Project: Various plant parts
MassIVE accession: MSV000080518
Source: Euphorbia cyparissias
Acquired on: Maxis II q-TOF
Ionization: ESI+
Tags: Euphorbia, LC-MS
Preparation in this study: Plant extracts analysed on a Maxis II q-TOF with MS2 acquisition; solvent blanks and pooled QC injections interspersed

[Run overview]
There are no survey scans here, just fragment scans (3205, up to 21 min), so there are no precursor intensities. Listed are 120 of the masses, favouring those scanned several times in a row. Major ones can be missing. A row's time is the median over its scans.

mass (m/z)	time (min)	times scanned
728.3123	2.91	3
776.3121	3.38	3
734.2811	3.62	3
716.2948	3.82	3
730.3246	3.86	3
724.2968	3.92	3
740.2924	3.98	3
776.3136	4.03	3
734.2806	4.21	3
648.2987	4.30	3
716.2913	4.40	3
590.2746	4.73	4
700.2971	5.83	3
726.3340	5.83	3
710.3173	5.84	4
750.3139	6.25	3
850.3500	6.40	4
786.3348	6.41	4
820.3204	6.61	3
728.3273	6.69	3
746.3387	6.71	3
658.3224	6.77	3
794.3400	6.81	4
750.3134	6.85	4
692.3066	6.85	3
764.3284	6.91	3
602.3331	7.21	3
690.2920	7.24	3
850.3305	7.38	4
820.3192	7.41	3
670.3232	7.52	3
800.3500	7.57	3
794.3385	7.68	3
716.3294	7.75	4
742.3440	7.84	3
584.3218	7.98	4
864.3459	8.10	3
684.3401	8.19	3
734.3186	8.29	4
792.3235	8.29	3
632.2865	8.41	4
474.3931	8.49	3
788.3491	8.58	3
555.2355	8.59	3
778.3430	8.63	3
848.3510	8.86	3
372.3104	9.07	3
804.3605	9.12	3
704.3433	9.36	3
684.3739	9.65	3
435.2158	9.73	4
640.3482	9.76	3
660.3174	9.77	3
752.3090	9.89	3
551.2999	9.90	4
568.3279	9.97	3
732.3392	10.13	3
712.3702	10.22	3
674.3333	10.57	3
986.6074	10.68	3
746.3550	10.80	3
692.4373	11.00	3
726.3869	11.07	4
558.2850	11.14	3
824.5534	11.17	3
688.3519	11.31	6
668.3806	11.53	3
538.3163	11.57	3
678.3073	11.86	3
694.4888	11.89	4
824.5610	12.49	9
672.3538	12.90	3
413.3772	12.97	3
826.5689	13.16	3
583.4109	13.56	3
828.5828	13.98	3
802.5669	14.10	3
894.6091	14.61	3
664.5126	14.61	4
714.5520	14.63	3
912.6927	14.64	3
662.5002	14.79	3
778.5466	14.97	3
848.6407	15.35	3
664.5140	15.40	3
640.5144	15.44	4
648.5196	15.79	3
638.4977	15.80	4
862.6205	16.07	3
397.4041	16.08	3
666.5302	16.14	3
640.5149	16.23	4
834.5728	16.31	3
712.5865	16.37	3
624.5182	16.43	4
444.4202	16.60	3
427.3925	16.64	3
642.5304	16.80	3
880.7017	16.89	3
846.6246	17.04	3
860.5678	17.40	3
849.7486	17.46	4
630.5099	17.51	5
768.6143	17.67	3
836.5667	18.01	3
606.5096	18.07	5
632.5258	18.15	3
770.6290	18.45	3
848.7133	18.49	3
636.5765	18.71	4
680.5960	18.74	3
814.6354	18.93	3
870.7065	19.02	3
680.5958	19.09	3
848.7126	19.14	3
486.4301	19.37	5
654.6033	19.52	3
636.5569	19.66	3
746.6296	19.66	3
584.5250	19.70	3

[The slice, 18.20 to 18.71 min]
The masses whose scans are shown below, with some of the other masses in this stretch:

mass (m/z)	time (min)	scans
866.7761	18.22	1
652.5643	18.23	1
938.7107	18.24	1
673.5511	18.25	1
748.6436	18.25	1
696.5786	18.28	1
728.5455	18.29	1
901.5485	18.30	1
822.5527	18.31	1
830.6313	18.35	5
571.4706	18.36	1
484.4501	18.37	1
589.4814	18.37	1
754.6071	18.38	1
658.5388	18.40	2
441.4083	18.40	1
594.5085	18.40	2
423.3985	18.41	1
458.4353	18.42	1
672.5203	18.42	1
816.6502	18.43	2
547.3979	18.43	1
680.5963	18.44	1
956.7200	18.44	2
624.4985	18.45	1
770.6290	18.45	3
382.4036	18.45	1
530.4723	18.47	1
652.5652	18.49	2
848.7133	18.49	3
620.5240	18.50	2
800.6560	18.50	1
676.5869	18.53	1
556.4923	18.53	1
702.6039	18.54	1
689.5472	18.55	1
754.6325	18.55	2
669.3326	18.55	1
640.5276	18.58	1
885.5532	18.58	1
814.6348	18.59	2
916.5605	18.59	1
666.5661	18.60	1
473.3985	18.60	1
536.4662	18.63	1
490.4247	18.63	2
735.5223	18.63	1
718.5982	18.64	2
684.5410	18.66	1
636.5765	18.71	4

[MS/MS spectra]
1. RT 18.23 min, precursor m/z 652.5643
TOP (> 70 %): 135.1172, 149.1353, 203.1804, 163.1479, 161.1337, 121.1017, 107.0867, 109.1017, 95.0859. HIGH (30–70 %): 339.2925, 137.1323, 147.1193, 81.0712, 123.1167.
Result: Small ions: 163.1479 C12H19+, 161.1337 C12H17+, 137.1323 C10H17+, 135.1172 C10H15+, 123.1167 C9H15+, 121.1017 C9H13+, 109.1017 C8H13+, 107.0867 C8H11+, 95.0859 C7H11+.

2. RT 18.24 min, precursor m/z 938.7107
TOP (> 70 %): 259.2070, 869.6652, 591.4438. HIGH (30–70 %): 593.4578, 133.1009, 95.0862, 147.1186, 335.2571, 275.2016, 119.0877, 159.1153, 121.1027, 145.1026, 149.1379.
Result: Tentative composition C57H96NO9+.
Annotated peaks: 95.0862 C7H11+ | 133.1009 C10H13+ | 259.2070 C18H27O+ | 275.2016 C18H27O2+ | 335.2571 C21H35O3+

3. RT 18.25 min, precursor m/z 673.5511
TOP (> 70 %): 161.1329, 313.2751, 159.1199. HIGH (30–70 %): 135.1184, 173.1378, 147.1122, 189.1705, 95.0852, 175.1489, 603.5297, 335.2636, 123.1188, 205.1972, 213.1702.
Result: Tentative composition C41H73N2O5+. This ion alone may not settle the call.

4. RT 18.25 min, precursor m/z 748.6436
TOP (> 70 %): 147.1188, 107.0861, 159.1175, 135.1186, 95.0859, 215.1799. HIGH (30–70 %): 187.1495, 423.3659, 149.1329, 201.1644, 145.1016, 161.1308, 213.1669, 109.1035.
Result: Likely formula C46H82O6 ([M+NH4]+, ion C46H86NO6+).
Annotated peaks: 95.0859 C7H11+ | 107.0861 C8H11+ | 145.1016 C11H13+ | 149.1329 C11H17+ | 159.1175 C12H15+ | 187.1495 C14H19+ | 201.1644 C15H21+ | 215.1799 C16H23+

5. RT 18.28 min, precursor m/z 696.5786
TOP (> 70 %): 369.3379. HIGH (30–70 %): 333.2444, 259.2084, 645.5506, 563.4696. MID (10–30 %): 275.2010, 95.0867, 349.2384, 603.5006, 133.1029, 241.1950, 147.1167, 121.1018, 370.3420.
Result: The ion is C41H78NO7+.
Annotated peaks: 95.0867 C7H11+ | 121.1018 C9H13+ | 147.1167 C11H15+ | 241.1950 C18H25+ | 275.2010 C18H27O2+ | 349.2384 C21H33O4+ | 369.3379 C23H45O3+ | 603.5006 C38H67O5+

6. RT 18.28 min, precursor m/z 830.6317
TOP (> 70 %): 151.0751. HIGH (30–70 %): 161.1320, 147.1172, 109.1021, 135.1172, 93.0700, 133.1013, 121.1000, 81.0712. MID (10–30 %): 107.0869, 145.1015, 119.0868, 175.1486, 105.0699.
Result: Tentative composition C53H84NO6+.
Annotated peaks: 93.0700 C7H9+ | 105.0699 C8H9+ | 109.1021 C8H13+ | 121.1000 C9H13+ | 133.1013 C10H13+ | 135.1172 C10H15+ | 145.1015 C11H13+ | 147.1172 C11H15+ | 151.0751 C9H11O2+ | 161.1320 C12H17+ | 175.1486 C13H19+

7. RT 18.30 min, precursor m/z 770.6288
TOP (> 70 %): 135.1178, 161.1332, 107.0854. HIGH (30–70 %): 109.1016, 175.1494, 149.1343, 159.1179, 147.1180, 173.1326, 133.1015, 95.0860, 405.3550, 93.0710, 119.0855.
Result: Tentative composition C48H84NO6+.
Annotated peaks: 93.0710 C7H9+ | 95.0860 C7H11+ | 107.0854 C8H11+ | 109.1016 C8H13+ | 119.0855 C9H11+ | 133.1015 C10H13+ | 135.1178 C10H15+ | 147.1180 C11H15+ | 159.1179 C12H15+ | 161.1332 C12H17+ | 173.1326 C13H17+ | 175.1494 C13H19+ | 405.3550 C23H49O5+

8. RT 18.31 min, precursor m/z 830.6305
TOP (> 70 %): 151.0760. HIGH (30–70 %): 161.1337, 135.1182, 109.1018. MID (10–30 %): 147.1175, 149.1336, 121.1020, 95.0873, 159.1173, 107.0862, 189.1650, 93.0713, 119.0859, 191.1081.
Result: Tentative composition C53H84NO6+.
Annotated peaks: 107.0862 C8H11+ | 109.1018 C8H13+ | 119.0859 C9H11+ | 121.1020 C9H13+ | 147.1175 C11H15+ | 149.1336 C11H17+ | 151.0760 C9H11O2+ | 159.1173 C12H15+ | 161.1337 C12H17+ | 189.1650 C14H21+ | 191.1081 C12H15O2+

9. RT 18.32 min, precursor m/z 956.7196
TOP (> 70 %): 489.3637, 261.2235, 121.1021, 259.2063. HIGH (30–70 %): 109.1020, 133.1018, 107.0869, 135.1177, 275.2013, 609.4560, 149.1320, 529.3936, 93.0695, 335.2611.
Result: Small ions: 135.1177 C10H15+, 133.1018 C10H13+, 121.1021 C9H13+, 109.1020 C8H13+, 93.0695 C7H9+.

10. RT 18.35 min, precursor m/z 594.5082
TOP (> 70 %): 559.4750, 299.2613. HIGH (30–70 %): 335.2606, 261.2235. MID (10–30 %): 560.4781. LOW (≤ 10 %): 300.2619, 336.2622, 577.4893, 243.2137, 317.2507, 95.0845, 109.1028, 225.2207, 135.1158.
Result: The ion is C36H68NO5+. Likely class: Glycerolipids.
Annotated peaks: 95.0845 C7H11+ | 135.1158 C10H15+ | 225.2207 C15H29O+ | 299.2613 C21H33N+• | 335.2606 C21H35O3+ | 559.4750 C36H63O4+ (H2O + NH3 lost)

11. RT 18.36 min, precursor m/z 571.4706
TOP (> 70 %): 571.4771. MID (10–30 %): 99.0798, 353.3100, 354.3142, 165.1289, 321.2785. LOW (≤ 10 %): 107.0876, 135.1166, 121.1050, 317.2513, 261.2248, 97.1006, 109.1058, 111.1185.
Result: Tentative composition C37H63O4+.

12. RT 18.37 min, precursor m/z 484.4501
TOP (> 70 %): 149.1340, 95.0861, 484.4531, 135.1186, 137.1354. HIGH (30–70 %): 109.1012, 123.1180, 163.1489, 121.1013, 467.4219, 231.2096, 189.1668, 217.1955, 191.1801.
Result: Tentative composition C33H58NO+.
Annotated peaks: 95.0861 C7H11+ | 109.1012 C8H13+ | 121.1013 C9H13+ | 123.1180 C9H15+ | 163.1489 C12H19+ | 191.1801 C14H23+ | 217.1955 C16H25+ | 231.2096 C17H27+ | 467.4219 C33H55O+ (NH3 lost) | 484.4531 C33H58NO+ precursor

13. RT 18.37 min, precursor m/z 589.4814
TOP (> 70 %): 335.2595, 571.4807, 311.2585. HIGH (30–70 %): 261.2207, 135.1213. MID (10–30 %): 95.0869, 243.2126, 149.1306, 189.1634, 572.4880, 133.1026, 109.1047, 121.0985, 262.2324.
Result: Tentative composition C37H65O5+. This ion alone may not settle the call.

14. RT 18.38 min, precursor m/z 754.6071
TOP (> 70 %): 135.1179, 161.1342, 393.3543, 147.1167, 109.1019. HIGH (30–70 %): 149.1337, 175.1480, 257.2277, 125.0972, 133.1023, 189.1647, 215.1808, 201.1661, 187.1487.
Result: Small ions: 149.1337 C11H17+, 147.1167 C11H15+, 135.1179 C10H15+, 133.1023 C10H13+, 125.0972 C8H13O+, 109.1019 C8H13+.

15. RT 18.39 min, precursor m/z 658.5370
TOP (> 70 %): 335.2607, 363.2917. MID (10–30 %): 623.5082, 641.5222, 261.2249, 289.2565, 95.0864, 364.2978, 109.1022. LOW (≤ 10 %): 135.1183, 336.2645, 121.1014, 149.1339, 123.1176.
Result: The ion is C41H72NO5+. Likely class: Glycerolipids.
Annotated peaks: 95.0864 C7H11+ | 109.1022 C8H13+ | 121.1014 C9H13+ | 123.1176 C9H15+ | 363.2917 C23H39O3+ | 623.5082 C41H67O4+ (H2O + NH3 lost)

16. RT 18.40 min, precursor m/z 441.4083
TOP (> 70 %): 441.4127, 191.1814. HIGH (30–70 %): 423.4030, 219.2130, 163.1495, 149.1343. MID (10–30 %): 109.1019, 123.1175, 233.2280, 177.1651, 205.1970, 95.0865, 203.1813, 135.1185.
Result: The ion is C31H53O+. This scan alone may not settle the call.

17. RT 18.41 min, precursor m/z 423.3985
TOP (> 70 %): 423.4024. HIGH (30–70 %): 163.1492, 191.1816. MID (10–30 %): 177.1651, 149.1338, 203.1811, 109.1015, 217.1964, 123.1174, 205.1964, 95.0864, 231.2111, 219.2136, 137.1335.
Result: Small ions: 163.1492 C12H19+, 137.1335 C10H17+, 123.1174 C9H15+, 109.1015 C8H13+, 95.0864 C7H11+.

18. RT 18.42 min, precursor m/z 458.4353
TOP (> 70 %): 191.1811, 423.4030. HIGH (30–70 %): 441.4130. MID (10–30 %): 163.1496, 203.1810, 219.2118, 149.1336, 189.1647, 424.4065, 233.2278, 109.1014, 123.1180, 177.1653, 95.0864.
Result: The ion is C31H56NO+.

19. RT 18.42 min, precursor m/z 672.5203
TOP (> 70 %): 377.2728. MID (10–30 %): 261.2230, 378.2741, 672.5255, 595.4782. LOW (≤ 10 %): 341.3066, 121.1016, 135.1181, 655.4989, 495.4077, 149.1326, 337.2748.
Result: The ion is C41H70NO6+. Much of the strong signal is not assigned to this ion.

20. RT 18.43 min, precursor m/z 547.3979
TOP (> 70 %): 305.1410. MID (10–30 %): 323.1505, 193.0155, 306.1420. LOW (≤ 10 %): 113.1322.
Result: The ion is C33H55O6+. This scan alone may not settle the call.

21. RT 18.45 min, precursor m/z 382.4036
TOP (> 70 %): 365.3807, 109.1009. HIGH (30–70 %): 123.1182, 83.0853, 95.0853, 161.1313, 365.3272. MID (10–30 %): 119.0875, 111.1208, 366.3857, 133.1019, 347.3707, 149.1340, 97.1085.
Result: Tentative composition C25H52NO+.

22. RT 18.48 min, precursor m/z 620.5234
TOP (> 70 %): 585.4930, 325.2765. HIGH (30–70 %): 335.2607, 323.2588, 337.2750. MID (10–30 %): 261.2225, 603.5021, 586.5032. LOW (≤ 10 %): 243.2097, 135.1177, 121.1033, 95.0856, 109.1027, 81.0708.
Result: The ion is C38H70NO5+. Likely class: Glycerolipids.
Annotated peaks: 81.0708 C6H9+ | 95.0856 C7H11+ | 135.1177 C10H15+ | 243.2097 C18H27+ | 261.2225 C18H29O+ | 323.2588 C20H35O3+ | 325.2765 C23H35N+• | 337.2750 C21H37O3+ | 603.5021 C38H67O5+ (NH3 lost)

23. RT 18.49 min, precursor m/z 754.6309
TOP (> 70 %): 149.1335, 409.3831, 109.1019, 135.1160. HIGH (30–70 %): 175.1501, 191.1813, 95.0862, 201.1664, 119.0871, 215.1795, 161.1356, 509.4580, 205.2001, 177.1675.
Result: Tentative composition C48H82NO5+. What was isolated is the M+2 isotope of that ion.

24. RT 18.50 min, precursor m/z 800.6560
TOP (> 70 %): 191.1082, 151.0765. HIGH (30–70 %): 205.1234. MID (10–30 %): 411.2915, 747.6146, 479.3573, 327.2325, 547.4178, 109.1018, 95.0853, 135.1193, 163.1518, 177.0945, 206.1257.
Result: Tentative composition C53H86NO4+.
Annotated peaks: 95.0853 C7H11+ | 109.1018 C8H13+ | 151.0765 C9H11O2+ | 205.1234 C13H17O2+ | 327.2325 C22H31O2+ | 411.2915 C27H39O3+ | 547.4178 C37H55O3+ | 747.6146 C49H81NO4+•

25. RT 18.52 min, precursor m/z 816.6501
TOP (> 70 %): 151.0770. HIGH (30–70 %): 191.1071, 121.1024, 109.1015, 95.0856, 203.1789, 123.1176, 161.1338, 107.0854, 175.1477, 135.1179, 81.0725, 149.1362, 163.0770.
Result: Small ions: 135.1179 C10H15+, 123.1176 C9H15+, 121.1024 C9H13+, 109.1015 C8H13+, 107.0854 C8H11+, 95.0856 C7H11+.

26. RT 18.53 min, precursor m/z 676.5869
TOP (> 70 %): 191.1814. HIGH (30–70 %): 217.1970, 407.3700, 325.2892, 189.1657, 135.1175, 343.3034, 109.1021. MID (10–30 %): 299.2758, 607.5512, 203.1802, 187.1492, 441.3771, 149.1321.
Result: The ion is C42H78NO5+.

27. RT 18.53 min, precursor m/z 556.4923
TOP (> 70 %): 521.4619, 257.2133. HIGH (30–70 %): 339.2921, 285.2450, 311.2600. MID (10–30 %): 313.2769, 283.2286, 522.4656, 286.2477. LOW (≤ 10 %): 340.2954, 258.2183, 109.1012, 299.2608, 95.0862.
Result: The ion is C33H66NO5+.

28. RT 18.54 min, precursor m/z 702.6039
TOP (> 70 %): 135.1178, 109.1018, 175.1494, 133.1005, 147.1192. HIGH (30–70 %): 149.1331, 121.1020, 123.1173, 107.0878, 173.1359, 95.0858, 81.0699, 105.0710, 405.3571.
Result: The ion is C44H80NO5+.
Annotated peaks: 81.0699 C6H9+ | 95.0858 C7H11+ | 105.0710 C8H9+ | 109.1018 C8H13+ | 121.1020 C9H13+ | 123.1173 C9H15+ | 133.1005 C10H13+ | 135.1178 C10H15+ | 149.1331 C11H17+ | 175.1494 C13H19+ | 405.3571 C23H49O5+

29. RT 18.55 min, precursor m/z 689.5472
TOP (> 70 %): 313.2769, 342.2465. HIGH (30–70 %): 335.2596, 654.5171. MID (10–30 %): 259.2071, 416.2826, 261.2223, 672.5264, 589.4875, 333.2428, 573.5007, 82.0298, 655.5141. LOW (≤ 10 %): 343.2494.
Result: Tentatively 2,3-dipalmitoyl-S-glycerylcysteine, CCCCCCCCCCCCCCCC(=O)OCC(CSCC(N)C(=O)O)OC(=O)CCCCCCCCCCCCCCC or a related isomer (C38H73NO6S, [M+NH4]+).
Annotated peaks: 82.0298 C4H4NO+ | 261.2223 C18H29O+ | 313.2769 C22H35N+• | 333.2428 C21H33O3+ | 342.2465 C19H36NO2S+ | 416.2826 C22H42NO4S+ | 589.4875 C34H69O5S+ | 654.5171 C38H72NO5S+ (H2O + NH3 lost) | 672.5264 C38H74NO6S+ (NH3 lost)

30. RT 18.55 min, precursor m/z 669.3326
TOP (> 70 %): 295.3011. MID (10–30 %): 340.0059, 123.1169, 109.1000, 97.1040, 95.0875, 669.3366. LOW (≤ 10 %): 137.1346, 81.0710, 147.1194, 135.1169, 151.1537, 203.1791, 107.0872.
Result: Small ions: 135.1169 C10H15+, 123.1169 C9H15+, 81.0710 C6H9+.

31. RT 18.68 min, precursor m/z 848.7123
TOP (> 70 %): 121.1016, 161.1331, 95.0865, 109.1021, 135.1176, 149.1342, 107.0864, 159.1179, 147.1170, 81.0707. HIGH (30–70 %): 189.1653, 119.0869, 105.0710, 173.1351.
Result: Small ions: 161.1331 C12H17+, 159.1179 C12H15+, 147.1170 C11H15+, 135.1176 C10H15+, 121.1016 C9H13+, 109.1021 C8H13+, 107.0864 C8H11+, 105.0710 C8H9+, 95.0865 C7H11+, 81.0707 C6H9+.

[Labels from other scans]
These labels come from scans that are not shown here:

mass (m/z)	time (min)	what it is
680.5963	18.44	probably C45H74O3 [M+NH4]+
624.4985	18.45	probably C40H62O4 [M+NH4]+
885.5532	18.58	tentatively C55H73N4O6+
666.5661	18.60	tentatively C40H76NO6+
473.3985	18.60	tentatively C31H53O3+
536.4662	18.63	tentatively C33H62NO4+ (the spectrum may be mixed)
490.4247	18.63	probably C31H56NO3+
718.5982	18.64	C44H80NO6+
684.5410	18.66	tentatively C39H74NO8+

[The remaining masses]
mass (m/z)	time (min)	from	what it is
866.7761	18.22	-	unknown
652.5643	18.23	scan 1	unknown
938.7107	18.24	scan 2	tentatively C57H96NO9+
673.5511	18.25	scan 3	tentatively C41H73N2O5+
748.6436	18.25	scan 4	probably C46H82O6 [M+NH4]+
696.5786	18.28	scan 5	C41H78NO7+
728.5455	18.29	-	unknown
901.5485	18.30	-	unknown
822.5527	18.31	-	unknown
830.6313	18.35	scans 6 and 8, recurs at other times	tentatively C53H84NO6+ (perhaps background, or a peak's tail)
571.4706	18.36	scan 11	tentatively C37H63O4+
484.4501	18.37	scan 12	tentatively C33H58NO+
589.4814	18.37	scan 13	tentatively C37H65O5+
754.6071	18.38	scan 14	unknown
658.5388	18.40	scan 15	C41H72NO5+
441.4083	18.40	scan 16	probably C31H53O+
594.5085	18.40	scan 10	C36H68NO5+
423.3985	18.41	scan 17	unknown
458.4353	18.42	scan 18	probably C31H56NO+
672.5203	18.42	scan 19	probably C41H70NO6+ (the spectrum may be mixed)
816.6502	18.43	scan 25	unknown
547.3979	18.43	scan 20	probably C33H55O6+
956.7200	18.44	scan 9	unknown
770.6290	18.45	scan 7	tentatively C48H84NO6+
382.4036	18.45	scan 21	tentatively C25H52NO+
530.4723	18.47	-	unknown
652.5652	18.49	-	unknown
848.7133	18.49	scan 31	unknown
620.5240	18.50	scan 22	C38H70NO5+
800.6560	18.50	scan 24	tentatively C53H86NO4+
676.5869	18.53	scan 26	probably C42H78NO5+
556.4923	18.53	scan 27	probably C33H66NO5+
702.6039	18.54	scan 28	C44H80NO5+
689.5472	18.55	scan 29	tentatively 2,3-dipalmitoyl-S-glycerylcysteine or an isomer, C38H73NO6S [M+NH4]+
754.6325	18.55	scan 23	perhaps an isotope peak of C48H82NO5+
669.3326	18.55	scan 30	unknown
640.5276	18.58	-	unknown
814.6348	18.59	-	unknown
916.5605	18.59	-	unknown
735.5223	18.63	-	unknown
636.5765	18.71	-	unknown